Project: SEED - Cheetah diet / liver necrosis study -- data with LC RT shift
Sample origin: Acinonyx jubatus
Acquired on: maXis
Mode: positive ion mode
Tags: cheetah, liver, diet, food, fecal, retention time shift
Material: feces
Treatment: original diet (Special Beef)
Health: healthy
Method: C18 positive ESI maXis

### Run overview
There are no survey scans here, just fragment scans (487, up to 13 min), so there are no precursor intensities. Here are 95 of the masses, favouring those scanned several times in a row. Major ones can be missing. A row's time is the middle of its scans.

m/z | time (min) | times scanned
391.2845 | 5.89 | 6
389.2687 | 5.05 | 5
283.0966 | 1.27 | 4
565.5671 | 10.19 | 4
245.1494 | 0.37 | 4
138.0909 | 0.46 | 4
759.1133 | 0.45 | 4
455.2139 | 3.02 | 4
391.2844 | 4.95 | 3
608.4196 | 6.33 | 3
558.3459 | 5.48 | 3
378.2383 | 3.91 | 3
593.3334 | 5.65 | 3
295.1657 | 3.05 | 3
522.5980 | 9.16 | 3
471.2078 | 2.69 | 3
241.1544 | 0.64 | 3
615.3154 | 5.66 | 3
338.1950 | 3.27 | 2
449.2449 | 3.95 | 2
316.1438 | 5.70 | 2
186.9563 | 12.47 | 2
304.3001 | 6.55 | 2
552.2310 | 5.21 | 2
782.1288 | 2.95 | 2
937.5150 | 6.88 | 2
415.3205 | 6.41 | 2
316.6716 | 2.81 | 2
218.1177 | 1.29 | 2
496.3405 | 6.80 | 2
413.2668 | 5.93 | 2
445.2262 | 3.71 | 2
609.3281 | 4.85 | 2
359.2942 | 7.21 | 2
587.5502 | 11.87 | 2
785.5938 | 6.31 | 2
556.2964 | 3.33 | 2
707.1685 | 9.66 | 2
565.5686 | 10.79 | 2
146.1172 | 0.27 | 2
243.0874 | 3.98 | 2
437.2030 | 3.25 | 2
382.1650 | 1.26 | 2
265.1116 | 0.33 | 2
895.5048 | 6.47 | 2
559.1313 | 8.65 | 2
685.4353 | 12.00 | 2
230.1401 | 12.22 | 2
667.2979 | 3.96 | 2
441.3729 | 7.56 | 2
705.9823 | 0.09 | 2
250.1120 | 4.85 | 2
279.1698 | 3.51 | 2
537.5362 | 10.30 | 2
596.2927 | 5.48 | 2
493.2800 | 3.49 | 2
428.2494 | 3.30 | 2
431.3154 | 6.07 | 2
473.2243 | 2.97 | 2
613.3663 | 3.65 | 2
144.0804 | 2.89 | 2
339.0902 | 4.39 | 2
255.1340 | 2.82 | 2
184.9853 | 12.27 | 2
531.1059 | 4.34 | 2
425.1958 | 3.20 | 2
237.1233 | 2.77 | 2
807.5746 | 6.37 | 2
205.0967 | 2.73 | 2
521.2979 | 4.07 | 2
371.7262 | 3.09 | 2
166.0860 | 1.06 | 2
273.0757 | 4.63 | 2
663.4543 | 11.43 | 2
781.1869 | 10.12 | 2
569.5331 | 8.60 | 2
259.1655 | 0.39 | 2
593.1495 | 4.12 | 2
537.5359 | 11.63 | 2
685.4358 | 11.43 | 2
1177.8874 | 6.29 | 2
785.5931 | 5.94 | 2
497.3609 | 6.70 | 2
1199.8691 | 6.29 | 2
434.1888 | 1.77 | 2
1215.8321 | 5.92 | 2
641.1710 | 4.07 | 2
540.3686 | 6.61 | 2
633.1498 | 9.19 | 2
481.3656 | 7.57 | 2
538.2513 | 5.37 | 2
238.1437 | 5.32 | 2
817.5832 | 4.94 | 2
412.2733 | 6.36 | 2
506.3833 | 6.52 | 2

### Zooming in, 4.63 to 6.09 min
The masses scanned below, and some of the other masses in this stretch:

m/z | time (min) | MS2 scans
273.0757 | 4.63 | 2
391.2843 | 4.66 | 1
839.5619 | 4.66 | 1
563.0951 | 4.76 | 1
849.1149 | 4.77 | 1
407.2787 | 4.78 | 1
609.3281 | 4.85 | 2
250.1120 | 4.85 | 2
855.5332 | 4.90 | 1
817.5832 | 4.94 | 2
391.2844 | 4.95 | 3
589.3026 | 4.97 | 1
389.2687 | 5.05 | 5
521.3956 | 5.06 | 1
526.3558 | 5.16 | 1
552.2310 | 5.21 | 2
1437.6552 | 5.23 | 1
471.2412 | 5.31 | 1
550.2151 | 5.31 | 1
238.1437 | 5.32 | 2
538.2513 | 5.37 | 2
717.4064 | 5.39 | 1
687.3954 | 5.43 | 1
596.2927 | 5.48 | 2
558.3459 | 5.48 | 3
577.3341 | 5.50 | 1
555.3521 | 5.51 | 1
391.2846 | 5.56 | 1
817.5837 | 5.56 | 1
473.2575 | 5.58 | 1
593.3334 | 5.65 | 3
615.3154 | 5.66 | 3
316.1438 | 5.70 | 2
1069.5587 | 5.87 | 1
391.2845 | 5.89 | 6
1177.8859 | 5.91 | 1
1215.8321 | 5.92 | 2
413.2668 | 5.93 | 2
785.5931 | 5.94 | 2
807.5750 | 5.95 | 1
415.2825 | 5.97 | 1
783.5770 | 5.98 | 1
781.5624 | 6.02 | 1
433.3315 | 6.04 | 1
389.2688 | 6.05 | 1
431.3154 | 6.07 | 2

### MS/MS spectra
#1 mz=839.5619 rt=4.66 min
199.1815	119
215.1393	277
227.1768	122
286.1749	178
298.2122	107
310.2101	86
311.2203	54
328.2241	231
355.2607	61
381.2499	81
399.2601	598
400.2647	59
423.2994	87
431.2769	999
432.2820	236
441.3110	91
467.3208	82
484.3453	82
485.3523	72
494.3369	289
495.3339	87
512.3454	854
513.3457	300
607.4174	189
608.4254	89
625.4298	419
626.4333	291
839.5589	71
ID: Best ion formula, uncertain: C48H80NaO10+. (p = 0.71).
Peak formulas, by exact mass:
215.1393 = C13H20NaO+
399.2601 = C18H39O9+
441.3110 = C30H42NaO+
467.3208 = C23H47O9+
512.3454 = C30H49NaO5+•
839.5589 = C48H80NaO10+ precursor

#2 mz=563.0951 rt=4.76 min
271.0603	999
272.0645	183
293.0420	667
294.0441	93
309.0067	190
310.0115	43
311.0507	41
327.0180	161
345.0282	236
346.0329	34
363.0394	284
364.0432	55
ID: The ion is C30H20NaO10+. (p = 0.99). Class: Isoflavonoids.
Peak formulas, by exact mass:
271.0603 = C15H11O5+
293.0420 = C15H10NaO5+
311.0507 = C15H12NaO6+

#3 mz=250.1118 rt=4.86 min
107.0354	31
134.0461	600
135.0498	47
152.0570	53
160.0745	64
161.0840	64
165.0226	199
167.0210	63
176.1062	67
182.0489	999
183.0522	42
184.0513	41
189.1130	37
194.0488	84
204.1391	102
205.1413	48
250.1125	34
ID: Likely formula C11H15N5S ([M+H]+, ion C11H16N5S+). (p = 0.96).
Peak formulas, by exact mass:
134.0461 = C5H4N5+
165.0226 = C6H5N4S+ (C5H11N lost)
182.0489 = C6H8N5S+ (C5H8 lost)
194.0488 = C7H8N5S+ (C4H8 lost)
250.1125 = C11H16N5S+ precursor
Possible structures for C11H15N5S [M+H]+ (probability):
N-(3-methylbut-2-enyl)-2-methylsulfanyl-7H-purin-6-amine, CSc1nc(NCC=C(C)C)c2[nH]cnc2n1 (0.34)
other (0.66)

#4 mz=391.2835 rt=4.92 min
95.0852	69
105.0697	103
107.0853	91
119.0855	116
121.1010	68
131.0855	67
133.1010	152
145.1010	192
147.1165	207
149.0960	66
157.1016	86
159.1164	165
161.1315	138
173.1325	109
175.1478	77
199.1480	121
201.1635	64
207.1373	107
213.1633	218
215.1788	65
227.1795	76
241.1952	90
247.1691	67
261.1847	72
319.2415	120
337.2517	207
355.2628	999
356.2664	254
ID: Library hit: cholic acid; C24H40O5; [M+H-H2O]+; CC(CCC(=O)O)C1CCC2C3C(O)CC4CC(O)CCC4(C)C3CC(O)C12C. Ambiguous: 3a,4b,7a-trihydroxy-5b-cholanoic acid (CC(CCC(=O)O)C1CCC2C3C(O)CC4C(O)C(O)CCC4(C)C3CCC12C) fits too.
Peak formulas, by exact mass:
105.0697 = C8H9+
107.0853 = C8H11+
119.0855 = C9H11+
121.1010 = C9H13+
131.0855 = C10H11+
133.1010 = C10H13+
145.1010 = C11H13+
147.1165 = C11H15+
149.0960 = C10H13O+
157.1016 = C12H13+
159.1164 = C12H15+
161.1315 = C12H17+
173.1325 = C13H17+
175.1478 = C13H19+
199.1480 = C15H19+
201.1635 = C15H21+
207.1373 = C13H19O2+
213.1633 = C16H21+
215.1788 = C16H23+
227.1795 = C17H23+
241.1952 = C18H25+
247.1691 = C16H23O2+
261.1847 = C17H25O2+
319.2415 = C24H31+
337.2517 = C24H33O+ (3 H2O lost)
355.2628 = C24H35O2+ (2 H2O lost)

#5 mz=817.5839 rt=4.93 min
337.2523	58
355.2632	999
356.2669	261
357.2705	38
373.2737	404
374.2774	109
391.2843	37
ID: Appears at about the same time as scan 4, and together they fit one molecule, C24H40O5, as [M+H-H2O]+ there and [2M+H]+ here. That would make the ion C48H81O10+.
Peak formulas, by exact mass:
337.2523 = C24H33O+
355.2632 = C24H35O2+
373.2737 = C24H37O3+

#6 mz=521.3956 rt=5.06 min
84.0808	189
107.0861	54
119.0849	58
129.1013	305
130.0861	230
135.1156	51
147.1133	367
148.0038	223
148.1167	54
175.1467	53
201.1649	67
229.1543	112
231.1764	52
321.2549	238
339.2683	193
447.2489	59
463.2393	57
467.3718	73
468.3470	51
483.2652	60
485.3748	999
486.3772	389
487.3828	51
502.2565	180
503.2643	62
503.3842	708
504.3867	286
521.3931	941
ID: [M+H]+ of C30H52N2O5: Lys-DCA, CC(CCC(=O)NC(CCCCN)C(=O)O)C1CCC2C3CCC4CC(O)CCC4(C)C3CC(O)C12C, or an isomer much like it. (p = 0.94).
Peak formulas, by exact mass:
84.0808 = C5H10N+
107.0861 = C8H11+
119.0849 = C9H11+
129.1013 = C6H13N2O+
130.0861 = C6H12NO2+
135.1156 = C10H15+
147.1133 = C6H15N2O2+
229.1543 = C11H21N2O3+
467.3718 = C28H51O5+ (C2H2N2 lost)
468.3470 = C30H46NO3+ (2 H2O + NH3 lost)
485.3748 = C30H49N2O3+ (2 H2O lost)
503.3842 = C30H51N2O4+ (H2O lost)
521.3931 = C30H53N2O5+ precursor
Possible structures for C30H52N2O5 [M+H]+ (probability):
Lys-DCA, CC(CCC(=O)NC(CCCCN)C(=O)O)C1CCC2C3CCC4CC(O)CCC4(C)C3CC(O)C12C (0.15)
CC(CCC(=O)NCCCCC(N)C(=O)O)C1CCC2C3CCC4CC(O)CCC4(C)C3CC(O)C12C (0.03)
other (0.82)

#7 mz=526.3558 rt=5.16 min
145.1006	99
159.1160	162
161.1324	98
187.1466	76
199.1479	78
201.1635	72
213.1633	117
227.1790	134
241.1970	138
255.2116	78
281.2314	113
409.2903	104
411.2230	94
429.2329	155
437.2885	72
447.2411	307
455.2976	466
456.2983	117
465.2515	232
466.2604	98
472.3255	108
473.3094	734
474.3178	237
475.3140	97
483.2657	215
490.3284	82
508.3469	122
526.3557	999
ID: Best ion formula, uncertain: C29H52NO5S+. This scan alone may not settle the call. (p = 0.76).
Peak formulas, by exact mass:
145.1006 = C11H13+
159.1160 = C12H15+
161.1324 = C12H17+
199.1479 = C15H19+
201.1635 = C15H21+
213.1633 = C16H21+
227.1790 = C17H23+
241.1970 = C15H29S+
255.2116 = C19H27+
409.2903 = C28H41S+
437.2885 = C29H41OS+
455.2976 = C29H43O2S+
472.3255 = C29H46NO2S+ (3 H2O lost)
473.3094 = C29H45O3S+ (2 H2O + NH3 lost)
474.3178 = C29H46O3S+•
508.3469 = C29H50NO4S+ (H2O lost)
526.3557 = C29H52NO5S+ precursor
Possible structures (probability):
CCSC(=O)C(C)C(=O)CCC(C)C1CCC2C3C(O)CC4CC(O)CCC4(C)C3CC(O)C12C as [M+NH4]+ (0.11)
CCC1C(O)C2C3CCC(C(C)CCC(=O)NS(=O)(=O)C(C)C)C3(C)CCC2C2(C)CCC(O)CC12 as [M+H]+ (0.07)
other (0.82)

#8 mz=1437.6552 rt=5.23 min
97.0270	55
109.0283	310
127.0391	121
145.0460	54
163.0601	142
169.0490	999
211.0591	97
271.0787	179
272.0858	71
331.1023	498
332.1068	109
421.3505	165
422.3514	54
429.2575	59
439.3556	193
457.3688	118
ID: [M+H]+, C67H104O33, CC(=O)OCC1OC(OC2C(O)COC(OC3C(O)C(C)(C)CC4C5=CCC6C7(C)CCC(OC8OC(C(=O)O)C(O)C(O)C8OC8OC(CO)C(O)C(O)C8OC8OC(CO)C(O)C(O)C8O)C(C)(CO)C7CCC6(C)C5(C)CCC43C)C2O)C(OC(C)=O)C(OC(C)=O)C1OC(C)=O, soyasaponin Ab [level 2] Stereochemistry is not determined. (Lipids and lipid-like molecules / Prenol lipids)

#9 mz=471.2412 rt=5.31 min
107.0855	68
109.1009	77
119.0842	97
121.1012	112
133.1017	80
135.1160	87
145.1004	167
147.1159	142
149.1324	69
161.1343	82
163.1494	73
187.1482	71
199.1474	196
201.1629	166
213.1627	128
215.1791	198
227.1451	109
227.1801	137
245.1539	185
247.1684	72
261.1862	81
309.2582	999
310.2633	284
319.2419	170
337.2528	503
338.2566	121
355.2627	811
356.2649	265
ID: Likely formula C24H38O7S ([M+H]+, ion C24H39O7S+). (p = 0.84). Class: Steroids and steroid derivatives.
Peak formulas, by exact mass:
107.0855 = C8H11+
109.1009 = C8H13+
121.1012 = C9H13+
133.1017 = C10H13+
135.1160 = C10H15+
145.1004 = C11H13+
147.1159 = C11H15+
149.1324 = C11H17+
187.1482 = C14H19+
199.1474 = C15H19+
201.1629 = C15H21+
213.1627 = C16H21+
215.1791 = C16H23+
227.1451 = C13H23OS+
227.1801 = C17H23+
245.1539 = C16H21O2+
247.1684 = C16H23O2+
309.2582 = C23H33+
Possible structures for C24H38O7S [M+H]+ (probability):
CC(CCC(=O)O)C1CCC2C3CCC4CC(OS(=O)(=O)O)CCC4(C)C3CC(=O)C12C (in silico) (0.13)
other (0.87)

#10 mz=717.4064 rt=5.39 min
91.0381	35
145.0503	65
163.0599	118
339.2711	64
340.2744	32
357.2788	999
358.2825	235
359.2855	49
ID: The ion is C36H61O14+. (p = 0.98). Class: Steroids and steroid derivatives.
Peak formulas, by exact mass:
163.0599 = C6H11O5+
357.2788 = C24H37O2+

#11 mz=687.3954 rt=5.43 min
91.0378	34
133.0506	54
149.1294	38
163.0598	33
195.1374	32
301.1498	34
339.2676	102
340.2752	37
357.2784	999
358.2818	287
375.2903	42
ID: Likely formula C35H58O13 ([M+H]+, ion C35H59O13+). (p = 0.78). Class: Steroids and steroid derivatives.
Peak formulas, by exact mass:
339.2676 = C24H35O+
357.2784 = C24H37O2+
375.2903 = C24H39O3+

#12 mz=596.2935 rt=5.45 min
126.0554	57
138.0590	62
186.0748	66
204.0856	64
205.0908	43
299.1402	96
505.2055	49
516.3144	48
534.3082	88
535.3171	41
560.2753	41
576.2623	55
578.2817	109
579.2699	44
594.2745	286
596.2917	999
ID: Mass differences fit H2O to 578.2817. Small ions: 126.0554 C6H8NO2+. No formula scored well. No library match.

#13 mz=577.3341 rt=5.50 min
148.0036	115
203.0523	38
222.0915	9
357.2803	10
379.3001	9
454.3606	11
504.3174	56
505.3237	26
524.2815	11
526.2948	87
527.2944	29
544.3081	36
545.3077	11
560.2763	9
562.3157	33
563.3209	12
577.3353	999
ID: The ion is C30H50NaO9+. This ion alone may not settle the call.

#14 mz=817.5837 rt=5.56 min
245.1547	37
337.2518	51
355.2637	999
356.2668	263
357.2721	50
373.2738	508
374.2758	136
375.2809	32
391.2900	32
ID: The ion is C48H81O10+. (p = 1.00). Class: Steroids and steroid derivatives.
Peak formulas, by exact mass:
337.2518 = C24H33O+
355.2637 = C24H35O2+
373.2738 = C24H37O3+

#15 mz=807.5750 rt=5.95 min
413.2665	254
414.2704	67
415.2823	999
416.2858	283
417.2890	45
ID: The ion is C48H80NaO8+. (p = 1.00) Class: Steroids and steroid derivatives.

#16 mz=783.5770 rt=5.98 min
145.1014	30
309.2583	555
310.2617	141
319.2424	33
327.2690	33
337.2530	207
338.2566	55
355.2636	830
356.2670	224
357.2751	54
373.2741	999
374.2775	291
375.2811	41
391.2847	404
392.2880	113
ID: Tentatively CC(CCC(=O)O)C1CCC2C3C(O)CC4CC(OC(=O)CCC(C)C5CCC6C7C(O)CC8CC(O)CCC8(C)C7CC(O)C56C)CCC4(C)C3CCC12C or a related isomer (C48H78O8, [M+H]+). This scan alone may not settle the call. (p = 0.50).
Peak formulas, by exact mass:
309.2583 = C23H33+
337.2530 = C24H33O+
355.2636 = C24H35O2+
373.2741 = C24H37O3+
391.2847 = C24H39O4+
Possible structures for C48H78O8 [M+H]+ (probability):
CC(CCC(=O)O)C1CCC2C3C(O)CC4CC(OC(=O)CCC(C)C5CCC6C7C(O)CC8CC(O)CCC8(C)C7CC(O)C56C)CCC4(C)C3CCC12C (0.27)
CC(CCC(=O)OC1CCC2(C)C(C1)CC(O)C1C2CC(O)C2(C)C(C(C)CCC(=O)O)CCC12)C1CCC2C3CCC4CC(O)CCC4(C)C3CC(O)C12C (0.07)
CC(CCC(=O)OC1CCC2(C)C(C1)CC(O)C1C2CC(O)C2(C)C(C(C)CCC(=O)O)CCC12)C1CCC2C3C(O)CC4CC(O)CCC4(C)C3CCC12C (0.05)
other (0.61)

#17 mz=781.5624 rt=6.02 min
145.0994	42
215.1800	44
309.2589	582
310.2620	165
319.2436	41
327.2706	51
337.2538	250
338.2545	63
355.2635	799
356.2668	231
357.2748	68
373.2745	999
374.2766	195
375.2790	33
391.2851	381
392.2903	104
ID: The ion is C48H77O8+. (p = 1.00). Class: Steroids and steroid derivatives.
Peak formulas, by exact mass:
215.1800 = C16H23+
355.2635 = C24H35O2+
373.2745 = C24H37O3+
391.2851 = C24H39O4+

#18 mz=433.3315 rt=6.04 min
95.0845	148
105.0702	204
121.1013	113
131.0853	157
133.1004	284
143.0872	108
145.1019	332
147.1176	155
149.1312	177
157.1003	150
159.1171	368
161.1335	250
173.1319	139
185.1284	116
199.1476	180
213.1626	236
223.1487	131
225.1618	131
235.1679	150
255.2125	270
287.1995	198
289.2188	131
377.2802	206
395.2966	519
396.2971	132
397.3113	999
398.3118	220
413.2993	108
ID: Likely trihydroxycholestanoic acid, CC(CCCC(C)C1CCC2C3C(O)CC4CC(O)CCC4(C)C3CC(O)C12C)C(=O)O or a close isomer (C27H46O5, [M+H-H2O]+). (p = 0.79). Class: Steroids and steroid derivatives.
Peak formulas, by exact mass:
95.0845 = C7H11+
105.0702 = C8H9+
121.1013 = C9H13+
131.0853 = C10H11+
133.1004 = C10H13+
145.1019 = C11H13+
149.1312 = C11H17+
157.1003 = C12H13+
159.1171 = C12H15+
173.1319 = C13H17+
199.1476 = C15H19+
213.1626 = C16H21+
223.1487 = C17H19+
235.1679 = C15H23O2+
287.1995 = C19H27O2+
397.3113 = C27H41O2+ (2 H2O lost)
Possible structures (probability):
trihydroxycholestanoic acid, CC(CCCC(C)C1CCC2C3C(O)CC4CC(O)CCC4(C)C3CC(O)C12C)C(=O)O as [M+H-H2O]+ (0.12)
3beta,7alpha-Dihydroxy-5-cholestenoate, CC(CCCC(C)C1CCC2C3C(O)C=C4CC(O)CCC4(C)C3CCC12C)C(=O)O as [M+H]+ (0.04)
3beta,4beta-dihydroxycholest-5-en-26-oate, CC(CCCC(C)C1CCC2C3CC=C4C(O)C(O)CCC4(C)C3CCC12C)C(=O)O as [M+H]+ (0.04)
other (0.80)

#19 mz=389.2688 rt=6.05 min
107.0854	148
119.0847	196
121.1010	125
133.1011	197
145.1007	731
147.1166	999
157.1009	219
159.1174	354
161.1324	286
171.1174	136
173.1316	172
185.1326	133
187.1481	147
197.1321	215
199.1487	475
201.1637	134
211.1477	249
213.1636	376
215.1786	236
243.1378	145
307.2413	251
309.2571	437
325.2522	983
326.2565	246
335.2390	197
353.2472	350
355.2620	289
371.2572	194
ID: The ion is C24H37O4+. (p = 1.00). Class: Steroids and steroid derivatives.
Peak formulas, by exact mass:
107.0854 = C8H11+
119.0847 = C9H11+
121.1010 = C9H13+
133.1011 = C10H13+
145.1007 = C11H13+
147.1166 = C11H15+
157.1009 = C12H13+
159.1174 = C12H15+
161.1324 = C12H17+
171.1174 = C13H15+
173.1316 = C13H17+
185.1326 = C14H17+
187.1481 = C14H19+
197.1321 = C15H17+
199.1487 = C15H19+
201.1637 = C15H21+
211.1477 = C16H19+
213.1636 = C16H21+
215.1786 = C16H23+
243.1378 = C16H19O2+
307.2413 = C23H31+
309.2571 = C23H33+ (CH4O4 lost)
325.2522 = C23H33O+ (CH2O2 + H2O lost)
353.2472 = C24H33O2+ (2 H2O lost)
371.2572 = C24H35O3+ (H2O lost)

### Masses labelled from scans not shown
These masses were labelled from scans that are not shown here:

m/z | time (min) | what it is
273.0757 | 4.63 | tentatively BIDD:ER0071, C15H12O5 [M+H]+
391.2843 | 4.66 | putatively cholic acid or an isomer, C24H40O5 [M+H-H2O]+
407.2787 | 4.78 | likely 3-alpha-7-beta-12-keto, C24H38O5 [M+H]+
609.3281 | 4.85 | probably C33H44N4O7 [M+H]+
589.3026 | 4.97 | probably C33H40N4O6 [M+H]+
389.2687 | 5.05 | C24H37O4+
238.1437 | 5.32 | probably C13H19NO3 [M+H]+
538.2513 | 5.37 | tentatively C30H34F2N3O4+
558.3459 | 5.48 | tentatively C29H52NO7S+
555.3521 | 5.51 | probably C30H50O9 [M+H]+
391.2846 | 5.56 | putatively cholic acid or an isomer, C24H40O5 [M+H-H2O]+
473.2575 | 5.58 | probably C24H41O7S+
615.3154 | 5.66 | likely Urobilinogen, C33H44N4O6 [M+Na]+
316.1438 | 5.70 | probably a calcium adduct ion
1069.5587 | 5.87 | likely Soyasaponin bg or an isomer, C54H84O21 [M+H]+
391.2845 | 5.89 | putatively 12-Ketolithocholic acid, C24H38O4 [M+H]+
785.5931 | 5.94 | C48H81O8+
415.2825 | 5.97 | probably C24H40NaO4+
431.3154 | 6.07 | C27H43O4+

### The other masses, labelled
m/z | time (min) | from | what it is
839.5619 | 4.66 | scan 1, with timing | probably [2M+Na]+ of the molecule that gives 391.2843 (putatively cholic acid or an isomer)
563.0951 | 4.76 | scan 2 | C30H20NaO10+
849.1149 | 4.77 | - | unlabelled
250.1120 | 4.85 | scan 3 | probably C11H15N5S [M+H]+
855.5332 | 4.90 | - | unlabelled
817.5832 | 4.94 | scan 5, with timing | probably [2M+H]+ of the molecule that gives 391.2844 (putatively cholic acid or an isomer)
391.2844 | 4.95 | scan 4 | putatively cholic acid or an isomer, C24H40O5 [M+H-H2O]+
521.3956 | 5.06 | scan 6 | Lys-DCA or an isomer, C30H52N2O5 [M+H]+
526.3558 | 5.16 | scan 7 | tentatively C29H52NO5S+
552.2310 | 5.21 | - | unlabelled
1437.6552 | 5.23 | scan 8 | putatively soyasaponin Ab or an isomer, C67H104O33 [M+H]+
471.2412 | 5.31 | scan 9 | probably C24H38O7S [M+H]+
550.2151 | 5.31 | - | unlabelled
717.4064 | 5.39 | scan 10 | C36H61O14+
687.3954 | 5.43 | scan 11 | probably C35H58O13 [M+H]+
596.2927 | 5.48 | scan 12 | unlabelled
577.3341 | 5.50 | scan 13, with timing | probably [M+Na]+ of the molecule that gives 555.3521 (C30H50O9)
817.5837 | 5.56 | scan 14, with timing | probably [2M+H]+ of the molecule that gives 391.2846 (putatively cholic acid or an isomer)
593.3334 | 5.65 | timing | probably [M+H]+ of the molecule that gives 615.3154 (likely Urobilinogen)
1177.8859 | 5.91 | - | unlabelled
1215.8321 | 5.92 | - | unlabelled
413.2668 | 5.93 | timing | probably [M+Na]+ of the molecule that gives 391.2845 (putatively 12-Ketolithocholic acid)
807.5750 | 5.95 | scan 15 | C48H80NaO8+
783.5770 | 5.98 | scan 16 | tentatively CC(CCC(=O)O)C1CCC2C3C(O)CC4CC(OC(=O)CCC(C)C5CCC6C7C(O)CC8CC(O)CCC8(C)C7CC(O)C56C)CCC4(C)C3CCC12C or an isomer, C48H78O8 [M+H]+
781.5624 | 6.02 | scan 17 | C48H77O8+
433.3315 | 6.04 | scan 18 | likely trihydroxycholestanoic acid or an isomer, C27H46O5 [M+H-H2O]+
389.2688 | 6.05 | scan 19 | C24H37O4+

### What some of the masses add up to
- At 4.66 min, 2 masses probably come from one molecule, putatively cholic acid or an isomer (C24H40O5): 391.2843 [M+H-H2O]+ and 839.5619 [2M+Na]+.
- At 4.95 min, 2 masses probably come from one molecule, putatively cholic acid or an isomer (C24H40O5): 391.2844 [M+H-H2O]+ and 817.5832 [2M+H]+.
- At 5.51 min, 2 masses probably come from one molecule, C30H50O9: 555.3521 [M+H]+ and 577.3341 [M+Na]+.
- At 5.56 min, 2 masses probably come from one molecule, putatively cholic acid or an isomer (C24H40O5): 391.2846 [M+H-H2O]+ and 817.5837 [2M+H]+.
- At 5.66 min, 2 masses probably come from one molecule, likely Urobilinogen (C33H44N4O6): 615.3154 [M+Na]+ and 593.3334 [M+H]+.
- At 5.89 min, 2 masses probably come from one molecule, putatively 12-Ketolithocholic acid (C24H38O4): 391.2845 [M+H]+ and 413.2668 [M+Na]+.